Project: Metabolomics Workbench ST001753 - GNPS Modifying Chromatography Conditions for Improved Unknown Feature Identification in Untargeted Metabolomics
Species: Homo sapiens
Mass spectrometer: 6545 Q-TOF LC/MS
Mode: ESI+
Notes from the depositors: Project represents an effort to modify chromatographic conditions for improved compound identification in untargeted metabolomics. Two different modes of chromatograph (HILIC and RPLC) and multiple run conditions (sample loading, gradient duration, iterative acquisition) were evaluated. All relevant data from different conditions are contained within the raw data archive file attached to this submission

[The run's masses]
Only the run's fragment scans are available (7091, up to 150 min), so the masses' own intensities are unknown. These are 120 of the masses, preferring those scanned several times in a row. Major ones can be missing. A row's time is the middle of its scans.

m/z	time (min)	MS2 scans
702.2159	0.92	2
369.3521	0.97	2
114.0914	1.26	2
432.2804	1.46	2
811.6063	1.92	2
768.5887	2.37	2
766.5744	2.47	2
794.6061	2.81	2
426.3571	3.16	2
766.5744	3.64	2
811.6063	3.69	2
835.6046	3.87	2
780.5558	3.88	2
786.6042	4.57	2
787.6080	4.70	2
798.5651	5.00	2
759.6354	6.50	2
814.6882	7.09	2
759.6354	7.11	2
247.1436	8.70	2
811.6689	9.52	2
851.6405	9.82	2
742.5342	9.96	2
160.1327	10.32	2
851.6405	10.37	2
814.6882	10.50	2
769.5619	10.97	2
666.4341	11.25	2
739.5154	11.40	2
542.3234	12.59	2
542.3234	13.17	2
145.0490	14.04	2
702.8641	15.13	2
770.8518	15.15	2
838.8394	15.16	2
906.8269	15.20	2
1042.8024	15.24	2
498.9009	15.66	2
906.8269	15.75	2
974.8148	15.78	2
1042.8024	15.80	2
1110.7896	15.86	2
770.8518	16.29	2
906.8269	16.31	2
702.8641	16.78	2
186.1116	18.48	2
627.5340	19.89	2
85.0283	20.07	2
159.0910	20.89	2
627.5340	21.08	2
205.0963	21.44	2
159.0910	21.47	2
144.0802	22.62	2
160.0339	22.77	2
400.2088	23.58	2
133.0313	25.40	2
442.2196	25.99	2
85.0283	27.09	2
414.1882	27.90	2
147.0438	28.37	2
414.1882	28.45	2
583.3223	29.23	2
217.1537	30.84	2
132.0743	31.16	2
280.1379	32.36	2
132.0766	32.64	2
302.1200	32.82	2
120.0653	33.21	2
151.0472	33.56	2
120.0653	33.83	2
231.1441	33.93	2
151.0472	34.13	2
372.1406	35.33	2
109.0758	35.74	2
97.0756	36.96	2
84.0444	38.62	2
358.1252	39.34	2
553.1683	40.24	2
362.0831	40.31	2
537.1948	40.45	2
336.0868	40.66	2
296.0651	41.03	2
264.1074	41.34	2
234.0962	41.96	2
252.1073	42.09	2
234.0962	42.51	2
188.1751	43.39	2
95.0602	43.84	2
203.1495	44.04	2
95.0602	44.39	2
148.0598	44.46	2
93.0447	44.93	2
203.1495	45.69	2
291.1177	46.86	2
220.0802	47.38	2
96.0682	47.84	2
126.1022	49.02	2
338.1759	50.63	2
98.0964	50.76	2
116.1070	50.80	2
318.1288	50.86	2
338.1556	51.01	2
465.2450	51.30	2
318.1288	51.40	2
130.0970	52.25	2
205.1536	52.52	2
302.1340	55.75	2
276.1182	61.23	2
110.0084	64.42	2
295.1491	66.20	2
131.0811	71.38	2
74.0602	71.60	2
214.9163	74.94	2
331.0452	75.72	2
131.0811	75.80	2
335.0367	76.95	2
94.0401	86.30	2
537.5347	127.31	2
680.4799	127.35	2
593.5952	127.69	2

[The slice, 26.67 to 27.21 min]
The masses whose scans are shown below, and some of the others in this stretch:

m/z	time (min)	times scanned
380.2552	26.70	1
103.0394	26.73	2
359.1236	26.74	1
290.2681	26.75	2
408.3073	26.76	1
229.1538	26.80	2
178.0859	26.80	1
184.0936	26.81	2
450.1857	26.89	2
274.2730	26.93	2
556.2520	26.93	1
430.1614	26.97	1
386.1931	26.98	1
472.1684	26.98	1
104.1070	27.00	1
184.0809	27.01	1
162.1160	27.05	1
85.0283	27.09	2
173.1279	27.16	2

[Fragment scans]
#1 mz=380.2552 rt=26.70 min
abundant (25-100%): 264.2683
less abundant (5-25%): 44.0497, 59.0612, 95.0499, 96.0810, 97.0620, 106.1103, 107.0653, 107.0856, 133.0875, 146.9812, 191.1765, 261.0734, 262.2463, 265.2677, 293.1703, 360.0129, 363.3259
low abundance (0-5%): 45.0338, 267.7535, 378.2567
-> Ion formula C18H39NO5P+; adduct and structure open.

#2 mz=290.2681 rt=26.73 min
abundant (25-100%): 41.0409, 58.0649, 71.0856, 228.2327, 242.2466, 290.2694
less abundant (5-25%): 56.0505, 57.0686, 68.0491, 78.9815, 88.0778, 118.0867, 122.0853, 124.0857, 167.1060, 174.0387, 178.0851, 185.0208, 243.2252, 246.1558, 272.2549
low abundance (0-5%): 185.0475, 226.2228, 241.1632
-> Fragment formulas: 242.2466 C15H32NO+, 228.2327 C14H30NO+, 118.0867 C5H12NO2+, 71.0856 C5H11+, 68.0491 C4H6N+, 58.0649 C3H8N+. Likely formula C16H35NO3 ([M+H]+, ion C16H36NO3+). Confidence 0.81.
Candidates, with the chance of each:
16-hydroxypalmitic acid, O=C(O)CCCCCCCCCCCCCCCO as [M+NH4]+ 10%
hydroxyhexadecanoate, CCCCCCCCCCCCCCC(O)C(=O)O as [M+NH4]+ 7%
N,N-bis(2-hydroxyethyl)dodecan-1-amine oxide, CCCCCCCCCCCC[N+]([O-])(CCO)CCO as [M+H]+ 4%
none of these 79%

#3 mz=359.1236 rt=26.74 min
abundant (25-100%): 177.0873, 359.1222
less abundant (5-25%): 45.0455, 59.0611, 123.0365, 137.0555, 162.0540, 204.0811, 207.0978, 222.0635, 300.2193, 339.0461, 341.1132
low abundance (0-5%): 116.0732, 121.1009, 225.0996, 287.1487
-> Losses from the precursor: H2O to 341.1132. Fragments with one fitting formula: 121.1009 C9H13+, 59.0611 C2H7N2+. No confident formula. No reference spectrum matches.

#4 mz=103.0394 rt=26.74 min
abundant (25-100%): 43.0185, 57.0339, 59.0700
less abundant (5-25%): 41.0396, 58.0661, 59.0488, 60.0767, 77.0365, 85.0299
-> Losses from the precursor: H2O to 85.0299, CH2O2 to 57.0339, C2H4O2 to 43.0185. Peaks explained: 59.0488 C3H7O+, 57.0339 C3H5O+, 43.0185 C2H3O+, 41.0396 C3H5+. Tentatively Acetoacetic acid, CC(=O)CC(=O)O (C4H6O3, [M+H]+). Confidence 0.61.
Candidates for C4H6O3 [M+H]+, with the chance of each:
Acetoacetic acid, CC(=O)CC(=O)O 61%
none of these 39%

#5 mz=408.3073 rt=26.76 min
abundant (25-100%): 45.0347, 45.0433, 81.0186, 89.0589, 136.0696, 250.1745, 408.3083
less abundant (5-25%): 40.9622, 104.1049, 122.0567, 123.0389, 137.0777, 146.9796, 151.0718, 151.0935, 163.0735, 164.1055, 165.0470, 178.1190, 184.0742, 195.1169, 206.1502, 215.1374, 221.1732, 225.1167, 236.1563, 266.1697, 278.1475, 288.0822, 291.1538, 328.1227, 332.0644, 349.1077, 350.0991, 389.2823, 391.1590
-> Fragments with one fitting formula: 89.0589 C4H9O2+. Often a marker: 89.0589 (polyethylene glycol unit); isomers are possible. No confident formula. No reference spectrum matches.

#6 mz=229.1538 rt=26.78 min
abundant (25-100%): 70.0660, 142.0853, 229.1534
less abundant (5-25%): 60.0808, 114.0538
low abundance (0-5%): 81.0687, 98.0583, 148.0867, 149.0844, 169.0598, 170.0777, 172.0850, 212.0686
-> [M]+ of C11H21N2O3; a weak lead is Tmap, CC(C(=O)N1CCCC1C(=O)[O-])[N+](C)(C)C or something close to it. Confidence 0.51. Likely class: Carboxylic acids and derivatives.
Candidates for C11H20N2O3 [M]+, with the chance of each:
Tmap, CC(C(=O)N1CCCC1C(=O)[O-])[N+](C)(C)C 40%
none of these 60%

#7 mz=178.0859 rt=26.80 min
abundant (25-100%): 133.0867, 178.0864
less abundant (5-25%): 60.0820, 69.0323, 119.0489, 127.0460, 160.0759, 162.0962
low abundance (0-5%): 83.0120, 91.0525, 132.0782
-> Losses from the precursor: H2O to 160.0759. Likely formula C10H11NO2 ([M+H]+, ion C10H12NO2+).

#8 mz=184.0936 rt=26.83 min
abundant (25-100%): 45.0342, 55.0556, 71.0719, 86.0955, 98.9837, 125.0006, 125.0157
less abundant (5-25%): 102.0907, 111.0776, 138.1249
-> Likely formula C7H15NO3 ([M+Na]+, ion C7H15NNaO3+). Another ion of the same compound would help confirm this. Confidence 0.74.

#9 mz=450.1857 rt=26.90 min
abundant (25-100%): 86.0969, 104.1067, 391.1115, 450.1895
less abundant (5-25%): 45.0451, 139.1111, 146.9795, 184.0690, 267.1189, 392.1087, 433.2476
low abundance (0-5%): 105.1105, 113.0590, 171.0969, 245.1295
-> Losses from the precursor: C3H9N to 391.1115. Assigned ions: 391.1115 C14H25NaO9P+, 267.1189 C12H20NaO5+, 104.1067 C5H14NO+, 86.0969 C5H12N+. Likely the lipid LPC 9:1;O2 (C17H34NO9P, [M+Na]+). Confidence 0.78.

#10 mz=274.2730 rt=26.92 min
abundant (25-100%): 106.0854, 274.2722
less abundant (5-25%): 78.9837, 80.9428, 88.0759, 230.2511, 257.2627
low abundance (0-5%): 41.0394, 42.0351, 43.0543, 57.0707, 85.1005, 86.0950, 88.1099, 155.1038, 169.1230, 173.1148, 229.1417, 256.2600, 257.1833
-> [M+H]+ of C16H35NO2; a weak lead is Lauryldiethanolamine, CCCCCCCCCCCCN(CCO)CCO or something close to it. Confidence 0.58.

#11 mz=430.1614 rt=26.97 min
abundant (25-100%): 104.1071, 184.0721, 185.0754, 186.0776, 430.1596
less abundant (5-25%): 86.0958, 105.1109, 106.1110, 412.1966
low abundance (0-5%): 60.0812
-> Fragments with one fitting formula: 104.1071 C5H14NO+, 86.0958 C5H12N+, 60.0812 C3H10N+. Often a marker: 104.1071 (choline); isomers are possible. Formula candidates: C21H24N3O7+, score 0.28. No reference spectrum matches.

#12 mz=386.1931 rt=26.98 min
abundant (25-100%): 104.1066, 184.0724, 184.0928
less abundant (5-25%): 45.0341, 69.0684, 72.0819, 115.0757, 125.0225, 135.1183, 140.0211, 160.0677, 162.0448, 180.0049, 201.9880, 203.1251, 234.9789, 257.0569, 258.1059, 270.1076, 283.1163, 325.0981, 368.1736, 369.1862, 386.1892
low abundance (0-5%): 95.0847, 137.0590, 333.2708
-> Tentatively the lipid LPC 7:0;O (C15H32NO8P, [M+H]+). Confidence 0.58.

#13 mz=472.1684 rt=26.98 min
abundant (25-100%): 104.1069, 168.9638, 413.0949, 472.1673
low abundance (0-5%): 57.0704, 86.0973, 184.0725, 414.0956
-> Losses from the precursor: C3H9N to 413.0949. Fragments with one fitting formula: 104.1069 C5H14NO+. Often a marker: 104.1069 (choline); isomers are possible. No confident formula. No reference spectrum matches.

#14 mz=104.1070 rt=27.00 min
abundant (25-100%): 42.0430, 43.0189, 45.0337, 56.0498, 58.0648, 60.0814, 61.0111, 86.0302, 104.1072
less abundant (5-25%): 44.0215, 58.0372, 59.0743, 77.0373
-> Losses from the precursor: C2H6O to 58.0648, C3H9N to 45.0337. Tentatively Choline, C[N+](C)(C)CCO (C5H14NO, [M]+). The call may need more than this one scan. Confidence 0.62.
Candidates for C5H14NO [M]+, with the chance of each:
Choline, C[N+](C)(C)CCO 62%
none of these 38%

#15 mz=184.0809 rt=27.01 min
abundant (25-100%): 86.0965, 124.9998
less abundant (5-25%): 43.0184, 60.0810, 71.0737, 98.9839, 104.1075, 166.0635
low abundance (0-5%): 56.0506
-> Fragments with one fitting formula: 86.0965 C5H12N+, 60.0810 C3H10N+, 43.0184 C2H3O+. No confident formula. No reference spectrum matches.

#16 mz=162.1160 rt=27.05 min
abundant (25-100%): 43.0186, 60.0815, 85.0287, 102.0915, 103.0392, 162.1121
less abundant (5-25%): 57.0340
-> No confident formula. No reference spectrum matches.

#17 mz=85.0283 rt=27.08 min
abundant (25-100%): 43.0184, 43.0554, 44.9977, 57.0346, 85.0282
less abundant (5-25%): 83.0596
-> Losses from the precursor: CO to 57.0346, C2H2O to 43.0184. Ion formula C4H5O2+; adduct and structure open. This scan alone may not settle the call. Confidence 0.90.

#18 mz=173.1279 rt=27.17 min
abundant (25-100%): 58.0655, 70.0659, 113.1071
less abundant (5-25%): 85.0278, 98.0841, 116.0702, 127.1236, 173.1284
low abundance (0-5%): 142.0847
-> Likely formula C8H16N2O2 ([M+H]+, ion C8H17N2O2+). Confidence 0.99.
Candidates for C8H16N2O2 [M+H]+, with the chance of each:
2-(1,4-dimethylpiperazin-2-yl)acetic acid, CN1CCN(C)C(CC(=O)O)C1 29%
none of these 71%

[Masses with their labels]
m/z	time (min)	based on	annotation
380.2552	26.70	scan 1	probably C18H39NO5P+
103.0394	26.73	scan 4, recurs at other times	tentatively Acetoacetic acid, C4H6O3 [M+H]+ (perhaps background, or a peak's tail)
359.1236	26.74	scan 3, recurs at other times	unassigned (perhaps background, or a peak's tail)
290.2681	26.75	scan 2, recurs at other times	probably C16H35NO3 [M+H]+ (perhaps background, or a peak's tail)
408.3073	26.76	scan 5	unassigned
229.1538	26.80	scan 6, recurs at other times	tentatively Tmap or an isomer, C11H21N2O3 [M]+ (perhaps background, or a peak's tail)
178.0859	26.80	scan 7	probably C10H11NO2 [M+H]+
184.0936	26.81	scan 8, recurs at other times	probably C7H15NO3 [M+Na]+ (perhaps background, or a peak's tail)
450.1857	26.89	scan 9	likely LPC 9:1;O2, C17H34NO9P [M+Na]+
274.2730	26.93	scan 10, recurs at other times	tentatively Lauryldiethanolamine or an isomer, C16H35NO2 [M+H]+, usually a lab contaminant (perhaps background, or a peak's tail)
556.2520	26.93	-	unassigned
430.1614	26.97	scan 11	unassigned
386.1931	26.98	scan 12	tentatively LPC 7:0;O, C15H32NO8P [M+H]+
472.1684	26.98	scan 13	unassigned
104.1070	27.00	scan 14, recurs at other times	tentatively Choline, C5H14NO [M]+ (perhaps background, or a peak's tail)
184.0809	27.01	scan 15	unassigned
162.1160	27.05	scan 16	unassigned
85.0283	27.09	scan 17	probably C4H5O2+
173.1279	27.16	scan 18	probably C8H16N2O2 [M+H]+